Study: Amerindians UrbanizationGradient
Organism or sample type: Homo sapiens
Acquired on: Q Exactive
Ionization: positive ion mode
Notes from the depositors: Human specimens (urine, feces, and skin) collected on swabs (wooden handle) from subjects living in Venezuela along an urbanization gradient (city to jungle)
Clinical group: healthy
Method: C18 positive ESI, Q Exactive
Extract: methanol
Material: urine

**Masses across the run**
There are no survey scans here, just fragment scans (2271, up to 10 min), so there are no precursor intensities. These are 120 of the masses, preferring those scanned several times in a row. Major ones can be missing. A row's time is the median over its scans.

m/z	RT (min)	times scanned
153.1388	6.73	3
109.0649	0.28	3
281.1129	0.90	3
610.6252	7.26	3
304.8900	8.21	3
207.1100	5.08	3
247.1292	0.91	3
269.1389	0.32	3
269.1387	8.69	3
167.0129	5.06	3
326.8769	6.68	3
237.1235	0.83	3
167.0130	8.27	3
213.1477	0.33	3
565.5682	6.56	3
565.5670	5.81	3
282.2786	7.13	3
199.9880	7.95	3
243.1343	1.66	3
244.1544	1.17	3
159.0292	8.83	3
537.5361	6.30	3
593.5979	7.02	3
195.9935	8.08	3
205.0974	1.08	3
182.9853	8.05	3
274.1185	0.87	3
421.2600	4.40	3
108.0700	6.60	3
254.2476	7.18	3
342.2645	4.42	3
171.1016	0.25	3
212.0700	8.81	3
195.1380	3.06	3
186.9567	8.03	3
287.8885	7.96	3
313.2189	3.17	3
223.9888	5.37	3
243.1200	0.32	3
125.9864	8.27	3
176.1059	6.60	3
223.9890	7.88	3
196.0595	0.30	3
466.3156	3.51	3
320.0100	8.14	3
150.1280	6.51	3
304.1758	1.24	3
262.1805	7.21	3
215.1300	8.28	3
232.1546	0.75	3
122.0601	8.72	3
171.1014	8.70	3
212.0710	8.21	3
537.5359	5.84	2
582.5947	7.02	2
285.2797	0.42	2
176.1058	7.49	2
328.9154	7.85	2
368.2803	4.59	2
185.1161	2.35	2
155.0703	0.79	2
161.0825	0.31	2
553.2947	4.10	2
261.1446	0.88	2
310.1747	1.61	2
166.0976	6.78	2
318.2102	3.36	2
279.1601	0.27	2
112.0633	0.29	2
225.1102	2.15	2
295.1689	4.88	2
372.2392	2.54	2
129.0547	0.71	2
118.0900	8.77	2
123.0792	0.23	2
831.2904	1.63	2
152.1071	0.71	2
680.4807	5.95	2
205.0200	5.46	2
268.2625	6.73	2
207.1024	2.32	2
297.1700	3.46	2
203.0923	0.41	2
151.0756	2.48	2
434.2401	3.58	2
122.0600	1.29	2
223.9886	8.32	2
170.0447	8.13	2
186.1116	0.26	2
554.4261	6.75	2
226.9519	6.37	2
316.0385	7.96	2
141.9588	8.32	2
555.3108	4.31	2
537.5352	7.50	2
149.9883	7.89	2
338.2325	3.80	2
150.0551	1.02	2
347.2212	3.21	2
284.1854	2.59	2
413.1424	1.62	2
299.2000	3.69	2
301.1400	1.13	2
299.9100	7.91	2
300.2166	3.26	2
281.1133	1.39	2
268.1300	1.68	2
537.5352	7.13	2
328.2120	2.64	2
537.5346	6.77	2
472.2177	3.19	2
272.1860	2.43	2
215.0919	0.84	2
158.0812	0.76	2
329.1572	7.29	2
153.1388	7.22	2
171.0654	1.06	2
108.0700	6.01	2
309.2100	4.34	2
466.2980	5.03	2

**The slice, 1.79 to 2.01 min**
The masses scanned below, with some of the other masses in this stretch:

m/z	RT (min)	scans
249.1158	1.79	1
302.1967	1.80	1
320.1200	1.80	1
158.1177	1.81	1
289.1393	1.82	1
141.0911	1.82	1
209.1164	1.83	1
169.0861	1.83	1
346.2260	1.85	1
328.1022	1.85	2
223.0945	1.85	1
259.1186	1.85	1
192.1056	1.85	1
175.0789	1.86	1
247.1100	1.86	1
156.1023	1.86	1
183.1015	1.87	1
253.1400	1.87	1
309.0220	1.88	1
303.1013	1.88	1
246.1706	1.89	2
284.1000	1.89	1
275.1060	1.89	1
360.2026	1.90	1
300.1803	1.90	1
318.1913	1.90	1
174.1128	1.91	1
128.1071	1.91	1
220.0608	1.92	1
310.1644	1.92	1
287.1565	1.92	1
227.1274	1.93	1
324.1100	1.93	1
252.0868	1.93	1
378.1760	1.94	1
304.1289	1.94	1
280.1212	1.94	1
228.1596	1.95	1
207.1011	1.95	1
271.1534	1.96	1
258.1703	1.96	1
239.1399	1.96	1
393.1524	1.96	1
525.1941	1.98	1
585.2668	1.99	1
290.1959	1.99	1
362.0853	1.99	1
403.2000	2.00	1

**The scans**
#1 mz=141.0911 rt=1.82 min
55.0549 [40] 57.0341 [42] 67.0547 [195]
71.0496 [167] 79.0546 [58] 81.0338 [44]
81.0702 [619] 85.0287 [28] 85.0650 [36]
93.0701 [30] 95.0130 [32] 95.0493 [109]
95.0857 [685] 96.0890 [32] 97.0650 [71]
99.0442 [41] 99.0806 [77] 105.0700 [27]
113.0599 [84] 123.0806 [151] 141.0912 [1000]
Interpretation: Composition C8H13O2+; not identified further. Confidence 1.00.
Peaks: 141.0912 C8H13O2+ (precursor); 123.0806 C8H11O+ (loss of H2O); 113.0599 C6H9O2+ (loss of C2H4); 105.0700 C8H9+ (loss of 2 H2O); 99.0806 C6H11O+ (loss of C2H2O); 99.0442 C5H7O2+ (loss of C3H6); 97.0650 C6H9O+ (loss of C2H4O); 95.0857 C7H11+ (loss of CH2O2); 95.0493 C6H7O+ (loss of C2H6O); 93.0701 C7H9+ (loss of CH4O2); 85.0650 C5H9O+ (loss of C3H4O); 85.0287 C4H5O2+ (loss of C4H8); 81.0702 C6H9+ (loss of C2H4O2); 81.0338 C5H5O+ (loss of C3H8O); 79.0546 C6H7+ (loss of C2H6O2); 71.0496 C4H7O+ (loss of C4H6O); 67.0547 C5H7+ (loss of C3H6O2); 57.0341 C3H5O+ (loss of C5H8O); 55.0549 C4H7+ (loss of C4H6O2)

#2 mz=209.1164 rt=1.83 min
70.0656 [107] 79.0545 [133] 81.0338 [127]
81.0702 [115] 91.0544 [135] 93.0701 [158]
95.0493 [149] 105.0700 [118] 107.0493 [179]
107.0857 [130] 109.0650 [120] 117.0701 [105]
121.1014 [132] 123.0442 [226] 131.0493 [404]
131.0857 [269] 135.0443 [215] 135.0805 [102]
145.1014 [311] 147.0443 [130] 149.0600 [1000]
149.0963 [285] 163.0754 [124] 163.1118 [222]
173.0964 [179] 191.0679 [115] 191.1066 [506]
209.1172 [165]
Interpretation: Formula only (level 4): ion C12H17O3+; adduct uncertain.
Peaks: 209.1172 C12H17O3+ (precursor); 191.1066 C12H15O2+ (loss of H2O); 173.0964 C12H13O+ (loss of 2 H2O); 163.1118 C11H15O+ (loss of CH2O2); 163.0754 C10H11O2+ (loss of C2H6O); 149.0963 C10H13O+ (loss of C2H4O2); 149.0600 C9H9O2+ (loss of C3H8O); 147.0443 C9H7O2+; 145.1014 C11H13+ (loss of CH2O2 + H2O); 135.0805 C9H11O+ (loss of C3H6O2); 135.0443 C8H7O2+ (loss of C4H10O); 131.0857 C10H11+ (loss of C2H6O3); 131.0493 C9H7O+; 123.0442 C7H7O2+ (loss of C5H10O); 121.1014 C9H13+ (loss of C3H4O3); 117.0701 C9H9+ (loss of C3H8O3); 109.0650 C7H9O+; 107.0857 C8H11+; 107.0493 C7H7O+; 105.0700 C8H9+; 95.0493 C6H7O+; 93.0701 C7H9+; 91.0544 C7H7+; 81.0702 C6H9+; 81.0338 C5H5O+; 79.0545 C6H7+

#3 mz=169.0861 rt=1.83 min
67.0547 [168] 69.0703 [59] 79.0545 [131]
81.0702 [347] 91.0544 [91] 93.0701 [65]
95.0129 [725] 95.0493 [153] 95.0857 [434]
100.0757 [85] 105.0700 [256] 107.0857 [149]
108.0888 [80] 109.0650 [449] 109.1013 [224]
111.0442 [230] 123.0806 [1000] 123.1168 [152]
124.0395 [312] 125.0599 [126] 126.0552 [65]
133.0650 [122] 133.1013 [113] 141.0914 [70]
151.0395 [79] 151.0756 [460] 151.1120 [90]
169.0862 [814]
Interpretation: C9H13O3+; most likely C9H12O3 as [M+H]+. No structure assigned. Confidence 0.91.
Peaks: 169.0862 C9H13O3+ (precursor); 151.0756 C9H11O2+ (loss of H2O); 141.0914 C8H13O2+ (loss of CO); 133.0650 C9H9O+ (loss of 2 H2O); 125.0599 C7H9O2+ (loss of C2H4O); 123.0806 C8H11O+ (loss of CH2O2); 111.0442 C6H7O2+ (loss of C3H6O); 109.0650 C7H9O+ (loss of C2H4O2); 107.0857 C8H11+ (loss of CH2O3); 105.0700 C8H9+ (loss of CH2O2 + H2O); 95.0857 C7H11+ (loss of C2H2O3); 95.0493 C6H7O+ (loss of C3H6O2); 95.0129 C5H3O2+ (loss of C4H10O); 93.0701 C7H9+ (loss of C2H4O3); 91.0544 C7H7+ (loss of C2H6O3); 81.0702 C6H9+ (loss of C3H4O3); 79.0545 C6H7+ (loss of C3H6O3); 69.0703 C5H9+; 67.0547 C5H7+

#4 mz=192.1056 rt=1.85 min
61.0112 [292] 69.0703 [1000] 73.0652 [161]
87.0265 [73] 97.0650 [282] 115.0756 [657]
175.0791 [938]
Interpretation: Composition C8H18NO2S+; not identified further. Confidence 1.00.
Peaks: 175.0791 C8H15O2S+ (loss of NH3); 115.0756 C6H11O2+ (loss of C2H7NS); 97.0650 C6H9O+; 87.0265 C4H7S+; 73.0652 C4H9O+; 69.0703 C5H9+; 61.0112 C2H5S+

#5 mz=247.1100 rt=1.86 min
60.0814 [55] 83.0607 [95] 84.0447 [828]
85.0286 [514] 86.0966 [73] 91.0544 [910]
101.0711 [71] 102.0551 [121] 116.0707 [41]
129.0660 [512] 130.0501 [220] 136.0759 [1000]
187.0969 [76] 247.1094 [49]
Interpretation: C13H15N2O3+; most likely C13H14N2O3 as [M+H]+. No structure assigned. Confidence 0.92.
Structure candidates, most likely first: Phenylacetylglutamine, NC(=O)CCC(NC(=O)Cc1ccccc1)C(=O)O as [M+H-H2O]+ 0.08; Antineoplaston A10, O=C1CCC(NC(=O)Cc2ccccc2)C(=O)N1 as [M+H]+ 0.05; not listed 0.87
Peaks: 247.1094 C13H15N2O3+ (precursor); 136.0759 C8H10NO+; 130.0501 C5H8NO3+; 129.0660 C5H9N2O2+; 116.0707 C5H10NO2+; 102.0551 C4H8NO2+; 101.0711 C4H9N2O+; 91.0544 C7H7+; 85.0286 C4H5O2+; 84.0447 C4H6NO+; 83.0607 C4H7N2+; 60.0814 C3H10N+

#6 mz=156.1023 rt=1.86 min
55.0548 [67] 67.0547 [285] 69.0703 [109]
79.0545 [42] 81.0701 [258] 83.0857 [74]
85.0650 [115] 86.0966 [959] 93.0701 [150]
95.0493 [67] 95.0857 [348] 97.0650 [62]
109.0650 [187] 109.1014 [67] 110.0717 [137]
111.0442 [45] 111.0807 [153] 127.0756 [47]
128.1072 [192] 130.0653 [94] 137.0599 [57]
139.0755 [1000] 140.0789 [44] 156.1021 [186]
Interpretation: Composition C8H14NO2+; not identified further. Confidence 1.00.
Peaks: 156.1021 C8H14NO2+ (precursor); 139.0755 C8H11O2+ (loss of NH3); 127.0756 C7H11O2+ (loss of CH3N); 111.0807 C7H11O+ (loss of CH3NO); 111.0442 C6H7O2+ (loss of C2H7N); 109.0650 C7H9O+ (loss of CH5NO); 97.0650 C6H9O+ (loss of C2H5NO); 95.0857 C7H11+ (loss of CH3NO2); 95.0493 C6H7O+ (loss of C2H7NO); 93.0701 C7H9+ (loss of CH5NO2); 85.0650 C5H9O+ (loss of C3H5NO); 83.0857 C6H11+ (loss of C2H3NO2); 81.0701 C6H9+ (loss of C2H5NO2); 79.0545 C6H7+ (loss of C2H7NO2); 69.0703 C5H9+ (loss of C3H5NO2); 67.0547 C5H7+ (loss of C3H7NO2); 55.0548 C4H7+

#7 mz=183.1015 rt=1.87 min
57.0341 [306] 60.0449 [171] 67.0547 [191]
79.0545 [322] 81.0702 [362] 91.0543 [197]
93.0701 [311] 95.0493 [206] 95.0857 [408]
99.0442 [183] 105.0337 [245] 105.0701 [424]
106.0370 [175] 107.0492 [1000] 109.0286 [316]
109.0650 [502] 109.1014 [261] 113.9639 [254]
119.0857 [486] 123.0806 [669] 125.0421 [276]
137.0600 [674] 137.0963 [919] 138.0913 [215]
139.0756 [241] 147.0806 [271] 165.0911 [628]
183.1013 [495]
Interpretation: Composition C10H15O3+; not identified further. Confidence 1.00.
Peaks: 183.1013 C10H15O3+ (precursor); 165.0911 C10H13O2+ (loss of H2O); 147.0806 C10H11O+ (loss of 2 H2O); 139.0756 C8H11O2+ (loss of C2H4O); 137.0963 C9H13O+ (loss of CH2O2); 137.0600 C8H9O2+ (loss of C2H6O); 123.0806 C8H11O+ (loss of C2H4O2); 119.0857 C9H11+ (loss of CH2O2 + H2O); 109.1014 C8H13+ (loss of C2H2O3); 109.0650 C7H9O+ (loss of C3H6O2); 109.0286 C6H5O2+ (loss of C4H10O); 107.0492 C7H7O+ (loss of C3H8O2); 105.0701 C8H9+ (loss of C2H6O3); 105.0337 C7H5O+; 99.0442 C5H7O2+ (loss of C5H8O); 95.0857 C7H11+ (loss of C3H4O3); 95.0493 C6H7O+ (loss of C4H8O2); 93.0701 C7H9+ (loss of C3H6O3); 91.0543 C7H7+ (loss of C3H8O3); 81.0702 C6H9+; 79.0545 C6H7+; 67.0547 C5H7+; 57.0341 C3H5O+

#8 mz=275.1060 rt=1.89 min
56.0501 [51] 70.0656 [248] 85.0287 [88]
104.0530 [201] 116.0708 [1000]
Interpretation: C11H19N2O4S+; most likely C11H18N2O4S as [M+H]+. No structure assigned. Confidence 1.00. Class: Carboxylic acids and derivatives.
Structure candidates for C11H18N2O4S [M+H]+, most likely first: CSCCC(NC=O)C(=O)N1CCCC1C(=O)O (in silico) 0.23; not listed 0.77
Peaks: 116.0708 C5H10NO2+; 104.0530 C4H10NS+; 85.0287 C4H5O2+; 70.0656 C4H8N+; 56.0501 C3H6N+

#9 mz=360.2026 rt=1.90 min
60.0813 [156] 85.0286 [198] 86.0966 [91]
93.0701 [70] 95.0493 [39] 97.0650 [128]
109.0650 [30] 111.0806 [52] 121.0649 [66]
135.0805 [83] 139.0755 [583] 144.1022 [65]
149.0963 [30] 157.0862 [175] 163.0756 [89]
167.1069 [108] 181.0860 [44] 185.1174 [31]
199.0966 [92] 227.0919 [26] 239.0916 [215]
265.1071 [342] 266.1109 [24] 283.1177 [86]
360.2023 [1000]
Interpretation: C17H30NO7+; most likely C17H29NO7 as [M+H]+. No structure assigned. Confidence 0.93. Class: Fatty Acyls.
Peaks: 360.2023 C17H30NO7+ (precursor); 283.1177 C14H19O6+; 265.1071 C14H17O5+; 227.0919 C11H15O5+; 199.0966 C10H15O4+; 185.1174 C10H17O3+; 181.0860 C10H13O3+; 167.1069 C10H15O2+; 163.0756 C10H11O2+; 157.0862 C8H13O3+; 149.0963 C10H13O+; 144.1022 C7H14NO2+; 139.0755 C8H11O2+; 135.0805 C9H11O+; 121.0649 C8H9O+; 111.0806 C7H11O+; 109.0650 C7H9O+; 97.0650 C6H9O+; 95.0493 C6H7O+; 93.0701 C7H9+; 86.0966 C5H12N+; 85.0286 C4H5O2+; 60.0813 C3H10N+

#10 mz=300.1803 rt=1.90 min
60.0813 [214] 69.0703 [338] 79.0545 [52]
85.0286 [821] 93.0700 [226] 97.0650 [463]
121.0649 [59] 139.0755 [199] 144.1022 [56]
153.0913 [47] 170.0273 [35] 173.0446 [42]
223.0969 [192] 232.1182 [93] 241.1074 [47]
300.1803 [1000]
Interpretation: Lipid: CAR 8:2;O (C15H25NO5, [M+H]+). Only the carbons, unsaturation and extra oxygens of the chain are known.
Peaks: 300.1803 C15H26NO5+ (precursor); 241.1074 C12H17O5+ (loss of C3H9N); 232.1182 C10H18NO5+ (loss of C5H8); 223.0969 C12H15O4+; 173.0446 C7H9O5+; 153.0913 C9H13O2+; 144.1022 C7H14NO2+; 139.0755 C8H11O2+; 121.0649 C8H9O+; 97.0650 C6H9O+; 93.0700 C7H9+; 85.0286 C4H5O2+; 79.0545 C6H7+; 69.0703 C5H9+; 60.0813 C3H10N+

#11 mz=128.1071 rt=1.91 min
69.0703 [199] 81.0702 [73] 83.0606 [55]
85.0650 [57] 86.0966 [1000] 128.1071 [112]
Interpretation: Composition C7H14NO+; not identified further. Confidence 1.00.
Structure candidates, most likely first: 3-Amino-5-methylhexanoic acid, CC(C)CC(N)CC(=O)O as [M+H-H2O]+ 0.24; 4-butylazetidin-2-one, CCCCC1CC(=O)N1 as [M+H]+ 0.05; 3-Amino-4-methylhexanoic acid, CCC(C)C(N)CC(=O)O as [M+H-H2O]+ 0.04; 4-(2-methylpropyl)azetidin-2-one, CC(C)CC1CC(=O)N1 as [M+H]+ 0.03; not listed 0.64
Peaks: 128.1071 C7H14NO+ (precursor); 86.0966 C5H12N+ (loss of C2H2O); 85.0650 C5H9O+ (loss of C2H5N); 81.0702 C6H9+ (loss of CH5NO); 69.0703 C5H9+ (loss of C2H5NO)

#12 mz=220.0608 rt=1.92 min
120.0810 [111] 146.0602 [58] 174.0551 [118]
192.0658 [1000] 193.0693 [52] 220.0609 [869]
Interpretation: C11H10NO4+; most likely C11H9NO4 as [M+H]+. No structure assigned. Confidence 0.98. Class: Quinolines and derivatives.
Structure candidates for C11H9NO4 [M+H]+, most likely first: 4-hydroxy-8-methoxyquinoline-2-carboxylic acid, COc1cccc2c(O)cc(C(=O)O)nc12 0.21; 3-hydroxy-1-methyl-4-oxoquinoline-2-carboxylic acid, Cn1c(C(=O)O)c(O)c(=O)c2ccccc21 0.03; not listed 0.76
Peaks: 220.0609 C11H10NO4+ (precursor); 192.0658 C10H10NO3+ (loss of CO); 174.0551 C10H8NO2+ (loss of CH2O2); 146.0602 C9H8NO+ (loss of C2H2O3); 120.0810 C8H10N+ (loss of C3O4)

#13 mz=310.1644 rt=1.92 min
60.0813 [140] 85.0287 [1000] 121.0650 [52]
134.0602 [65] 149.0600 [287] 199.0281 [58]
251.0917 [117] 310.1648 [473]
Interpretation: Composition C16H24NO5+; not identified further. Confidence 0.94.
Peaks: 310.1648 C16H24NO5+ (precursor); 251.0917 C13H15O5+ (loss of C3H9N); 149.0600 C9H9O2+; 134.0602 C8H8NO+; 121.0650 C8H9O+; 85.0287 C4H5O2+; 60.0813 C3H10N+

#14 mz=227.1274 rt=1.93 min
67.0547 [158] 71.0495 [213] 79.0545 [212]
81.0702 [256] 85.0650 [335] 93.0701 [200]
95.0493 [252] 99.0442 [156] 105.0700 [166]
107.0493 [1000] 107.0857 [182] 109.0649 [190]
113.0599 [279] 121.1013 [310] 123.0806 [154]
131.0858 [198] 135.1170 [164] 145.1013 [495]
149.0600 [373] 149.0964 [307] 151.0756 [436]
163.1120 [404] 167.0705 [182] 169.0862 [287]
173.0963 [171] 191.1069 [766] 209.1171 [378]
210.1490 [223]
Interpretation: Composition C12H19O4+; not identified further. Confidence 0.99.
Peaks: 209.1171 C12H17O3+ (loss of H2O); 191.1069 C12H15O2+ (loss of 2 H2O); 173.0963 C12H13O+ (loss of 3 H2O); 169.0862 C9H13O3+ (loss of C3H6O); 167.0705 C9H11O3+ (loss of C3H8O); 163.1120 C11H15O+ (loss of CH2O2 + H2O); 151.0756 C9H11O2+ (loss of C3H8O2); 149.0964 C10H13O+ (loss of C2H6O3); 149.0600 C9H9O2+; 145.1013 C11H13+; 135.1170 C10H15+ (loss of C2H4O4); 131.0858 C10H11+; 123.0806 C8H11O+; 121.1013 C9H13+; 113.0599 C6H9O2+; 109.0649 C7H9O+; 107.0857 C8H11+; 107.0493 C7H7O+; 105.0700 C8H9+; 99.0442 C5H7O2+; 95.0493 C6H7O+; 93.0701 C7H9+; 85.0650 C5H9O+; 81.0702 C6H9+; 79.0545 C6H7+; 71.0495 C4H7O+; 67.0547 C5H7+

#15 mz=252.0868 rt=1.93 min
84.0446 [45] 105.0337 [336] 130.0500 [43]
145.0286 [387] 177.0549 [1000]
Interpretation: Composition C12H14NO5+; not identified further. Confidence 1.00.
Peaks: 177.0549 C10H9O3+ (loss of C2H5NO2); 145.0286 C9H5O2+; 130.0500 C5H8NO3+; 105.0337 C7H5O+; 84.0446 C4H6NO+

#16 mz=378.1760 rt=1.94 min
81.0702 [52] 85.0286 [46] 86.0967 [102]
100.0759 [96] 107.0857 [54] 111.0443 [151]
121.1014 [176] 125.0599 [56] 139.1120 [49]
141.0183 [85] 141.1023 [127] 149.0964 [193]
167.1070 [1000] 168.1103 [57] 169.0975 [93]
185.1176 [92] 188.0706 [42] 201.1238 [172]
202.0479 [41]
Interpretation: C16H28NO9+; most likely C16H24O9 as [M+NH4]+. No structure assigned. Confidence 0.97.
Peaks: 188.0706 C11H10NO2+; 185.1176 C10H17O3+; 167.1070 C10H15O2+; 149.0964 C10H13O+; 141.0183 C6H5O4+; 139.1120 C9H15O+; 125.0599 C7H9O2+; 121.1014 C9H13+; 111.0443 C6H7O2+; 107.0857 C8H11+; 85.0286 C4H5O2+; 81.0702 C6H9+

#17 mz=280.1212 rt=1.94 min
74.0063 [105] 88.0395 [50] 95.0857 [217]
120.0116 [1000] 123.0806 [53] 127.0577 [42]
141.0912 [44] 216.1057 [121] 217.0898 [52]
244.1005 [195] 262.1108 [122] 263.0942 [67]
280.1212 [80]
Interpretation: C11H22NO5S+; most likely C11H21NO5S as [M+H]+. No structure assigned. Confidence 0.99. Class: Carboxylic acids and derivatives.
Structure candidates for C11H21NO5S [M+H]+, most likely first: CCCCCC(O)C(SCC(N)C(=O)O)C(=O)O (in silico) 0.15; not listed 0.85
Peaks: 280.1212 C11H22NO5S+ (precursor); 263.0942 C11H19O5S+ (loss of NH3); 262.1108 C11H20NO4S+ (loss of H2O); 244.1005 C11H18NO3S+ (loss of 2 H2O); 217.0898 C10H17O3S+ (loss of CH5NO2); 216.1057 C10H18NO2S+ (loss of CH2O2 + H2O); 141.0912 C8H13O2+; 127.0577 C7H11S+; 123.0806 C8H11O+; 120.0116 C3H6NO2S+; 95.0857 C7H11+; 88.0395 C3H6NO2+; 74.0063 C2H4NS+

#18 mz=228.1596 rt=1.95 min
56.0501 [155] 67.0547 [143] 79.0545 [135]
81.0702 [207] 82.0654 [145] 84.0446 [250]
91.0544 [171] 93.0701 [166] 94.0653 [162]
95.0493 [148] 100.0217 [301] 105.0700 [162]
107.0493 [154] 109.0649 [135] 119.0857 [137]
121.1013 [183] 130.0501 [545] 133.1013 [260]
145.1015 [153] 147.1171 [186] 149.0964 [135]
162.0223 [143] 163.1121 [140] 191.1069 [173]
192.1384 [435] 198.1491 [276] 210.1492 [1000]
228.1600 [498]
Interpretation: Composition C12H22NO3+; not identified further. Confidence 1.00.
Peaks: 228.1600 C12H22NO3+ (precursor); 210.1492 C12H20NO2+ (loss of H2O); 198.1491 C11H20NO2+ (loss of CH2O); 192.1384 C12H18NO+ (loss of 2 H2O); 163.1121 C11H15O+; 149.0964 C10H13O+; 147.1171 C11H15+; 145.1015 C11H13+; 133.1013 C10H13+; 130.0501 C5H8NO3+ (loss of C7H14); 121.1013 C9H13+; 119.0857 C9H11+; 109.0649 C7H9O+; 107.0493 C7H7O+; 105.0700 C8H9+; 95.0493 C6H7O+; 94.0653 C6H8N+; 93.0701 C7H9+; 91.0544 C7H7+; 84.0446 C4H6NO+; 82.0654 C5H8N+; 81.0702 C6H9+; 79.0545 C6H7+; 67.0547 C5H7+; 56.0501 C3H6N+

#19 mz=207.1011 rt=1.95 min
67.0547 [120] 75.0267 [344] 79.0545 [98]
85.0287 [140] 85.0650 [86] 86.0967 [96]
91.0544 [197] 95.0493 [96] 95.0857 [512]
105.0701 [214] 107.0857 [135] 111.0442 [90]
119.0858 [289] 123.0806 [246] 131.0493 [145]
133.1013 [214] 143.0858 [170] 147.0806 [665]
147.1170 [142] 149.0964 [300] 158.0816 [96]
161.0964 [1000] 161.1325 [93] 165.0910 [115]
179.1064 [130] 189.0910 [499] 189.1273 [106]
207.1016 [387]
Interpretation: Composition C12H15O3+; not identified further. Confidence 1.00.
Peaks: 207.1016 C12H15O3+ (precursor); 189.0910 C12H13O2+ (loss of H2O); 179.1064 C11H15O2+ (loss of CO); 165.0910 C10H13O2+ (loss of C2H2O); 161.0964 C11H13O+ (loss of CH2O2); 149.0964 C10H13O+ (loss of C2H2O2); 147.0806 C10H11O+ (loss of C2H4O2); 143.0858 C11H11+ (loss of CH2O2 + H2O); 133.1013 C10H13+ (loss of C2H2O3); 131.0493 C9H7O+ (loss of C3H8O2); 123.0806 C8H11O+ (loss of C4H4O2); 119.0858 C9H11+ (loss of C3H4O3); 111.0442 C6H7O2+ (loss of C6H8O); 107.0857 C8H11+; 105.0701 C8H9+; 95.0857 C7H11+; 95.0493 C6H7O+; 91.0544 C7H7+; 85.0650 C5H9O+; 85.0287 C4H5O2+; 79.0545 C6H7+; 67.0547 C5H7+

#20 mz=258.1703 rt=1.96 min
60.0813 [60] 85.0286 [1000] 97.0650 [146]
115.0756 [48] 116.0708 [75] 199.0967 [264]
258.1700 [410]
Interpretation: acylcarnitine; CAR 6:1; C13H23NO4; [M+H]+.
Peaks: 258.1700 C13H24NO4+ (precursor); 199.0967 C10H15O4+ (loss of C3H9N); 116.0708 C5H10NO2+; 115.0756 C6H11O2+; 97.0650 C6H9O+; 85.0286 C4H5O2+; 60.0813 C3H10N+

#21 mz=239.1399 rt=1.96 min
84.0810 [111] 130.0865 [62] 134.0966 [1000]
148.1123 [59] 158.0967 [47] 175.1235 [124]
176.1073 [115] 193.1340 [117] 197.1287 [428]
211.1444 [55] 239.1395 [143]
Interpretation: C12H19N2O3+; most likely C12H18N2O3 as [M+H]+. No structure assigned. Confidence 0.99. Class: Carboxylic acids and derivatives.
Structure candidates for C12H18N2O3 [M+H]+, most likely first: CC(=O)NC(CCCCn1cccc1)C(=O)O (in silico) 0.13; CC(=O)c1cccn1CCCCC(N)C(=O)O (in silico) 0.06; not listed 0.81
Peaks: 239.1395 C12H19N2O3+ (precursor); 211.1444 C11H19N2O2+ (loss of CO); 197.1287 C10H17N2O2+ (loss of C2H2O); 193.1340 C11H17N2O+ (loss of CH2O2); 176.1073 C11H14NO+ (loss of CH5NO2); 175.1235 C11H15N2+ (loss of CH2O2 + H2O); 158.0967 C11H12N+; 148.1123 C10H14N+ (loss of C2H5NO3); 134.0966 C9H12N+; 130.0865 C6H12NO2+; 84.0810 C5H10N+

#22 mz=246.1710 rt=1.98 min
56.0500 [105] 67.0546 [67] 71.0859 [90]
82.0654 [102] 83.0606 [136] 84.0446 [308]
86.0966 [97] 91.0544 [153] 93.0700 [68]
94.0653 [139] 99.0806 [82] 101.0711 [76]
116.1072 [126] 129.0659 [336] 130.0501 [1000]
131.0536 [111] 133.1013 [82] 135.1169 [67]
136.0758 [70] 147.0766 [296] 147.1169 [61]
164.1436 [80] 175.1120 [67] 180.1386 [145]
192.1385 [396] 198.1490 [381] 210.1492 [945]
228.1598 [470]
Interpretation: Composition C12H24NO4+; not identified further. Confidence 0.99.
Peaks: 228.1598 C12H22NO3+ (loss of H2O); 210.1492 C12H20NO2+ (loss of 2 H2O); 198.1490 C11H20NO2+ (loss of CH4O2); 192.1385 C12H18NO+ (loss of 3 H2O); 180.1386 C11H18NO+; 175.1120 C12H15O+; 164.1436 C11H18N+; 147.1169 C11H15+; 135.1169 C10H15+; 133.1013 C10H13+; 130.0501 C5H8NO3+; 116.1072 C6H14NO+; 99.0806 C6H11O+; 94.0653 C6H8N+; 93.0700 C7H9+; 91.0544 C7H7+; 86.0966 C5H12N+; 84.0446 C4H6NO+; 82.0654 C5H8N+; 71.0859 C5H11+; 67.0546 C5H7+; 56.0500 C3H6N+

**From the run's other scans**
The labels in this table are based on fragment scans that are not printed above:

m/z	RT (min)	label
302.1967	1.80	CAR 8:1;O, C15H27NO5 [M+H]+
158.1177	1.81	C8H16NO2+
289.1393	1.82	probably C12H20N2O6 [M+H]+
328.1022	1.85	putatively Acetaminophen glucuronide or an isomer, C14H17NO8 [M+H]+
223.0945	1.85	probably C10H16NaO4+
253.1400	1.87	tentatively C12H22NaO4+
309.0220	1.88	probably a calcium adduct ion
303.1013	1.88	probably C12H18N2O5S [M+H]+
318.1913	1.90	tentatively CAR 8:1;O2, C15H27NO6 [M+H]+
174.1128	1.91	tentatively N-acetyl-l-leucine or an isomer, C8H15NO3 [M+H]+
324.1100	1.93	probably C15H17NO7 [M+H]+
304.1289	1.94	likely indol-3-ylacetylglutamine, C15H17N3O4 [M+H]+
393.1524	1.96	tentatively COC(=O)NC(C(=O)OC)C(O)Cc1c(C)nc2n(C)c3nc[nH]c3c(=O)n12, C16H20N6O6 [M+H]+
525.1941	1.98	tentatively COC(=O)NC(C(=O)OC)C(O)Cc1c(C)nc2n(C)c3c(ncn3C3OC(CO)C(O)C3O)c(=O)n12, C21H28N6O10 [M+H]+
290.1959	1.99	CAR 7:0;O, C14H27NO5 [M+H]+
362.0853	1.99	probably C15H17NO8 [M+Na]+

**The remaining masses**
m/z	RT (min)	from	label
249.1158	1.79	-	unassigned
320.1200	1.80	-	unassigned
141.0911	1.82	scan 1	C8H13O2+
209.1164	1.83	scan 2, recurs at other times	C12H17O3+ (perhaps background, or a peak's tail)
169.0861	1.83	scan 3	probably C9H12O3 [M+H]+
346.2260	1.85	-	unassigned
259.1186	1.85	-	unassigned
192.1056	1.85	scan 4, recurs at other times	C8H18NO2S+ (perhaps background, or a peak's tail)
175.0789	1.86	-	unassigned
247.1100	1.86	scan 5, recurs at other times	probably C13H14N2O3 [M+H]+ (perhaps background, or a peak's tail)
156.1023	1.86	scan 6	C8H14NO2+
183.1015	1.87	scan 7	C10H15O3+
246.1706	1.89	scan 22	C12H24NO4+
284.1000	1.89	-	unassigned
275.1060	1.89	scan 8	probably C11H18N2O4S [M+H]+
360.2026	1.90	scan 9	probably C17H29NO7 [M+H]+
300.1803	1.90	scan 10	CAR 8:2;O, C15H25NO5 [M+H]+
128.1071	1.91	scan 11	C7H14NO+
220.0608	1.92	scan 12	probably C11H9NO4 [M+H]+
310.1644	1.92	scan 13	C16H24NO5+
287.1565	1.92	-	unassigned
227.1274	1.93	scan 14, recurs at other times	C12H19O4+ (perhaps background, or a peak's tail)
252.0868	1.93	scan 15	C12H14NO5+
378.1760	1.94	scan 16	probably C16H24O9 [M+NH4]+
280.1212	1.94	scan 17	probably C11H21NO5S [M+H]+
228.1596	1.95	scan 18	C12H22NO3+
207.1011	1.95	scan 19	C12H15O3+
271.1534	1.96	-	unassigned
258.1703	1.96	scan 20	CAR 6:1, C13H23NO4 [M+H]+
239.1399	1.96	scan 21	probably C12H18N2O3 [M+H]+
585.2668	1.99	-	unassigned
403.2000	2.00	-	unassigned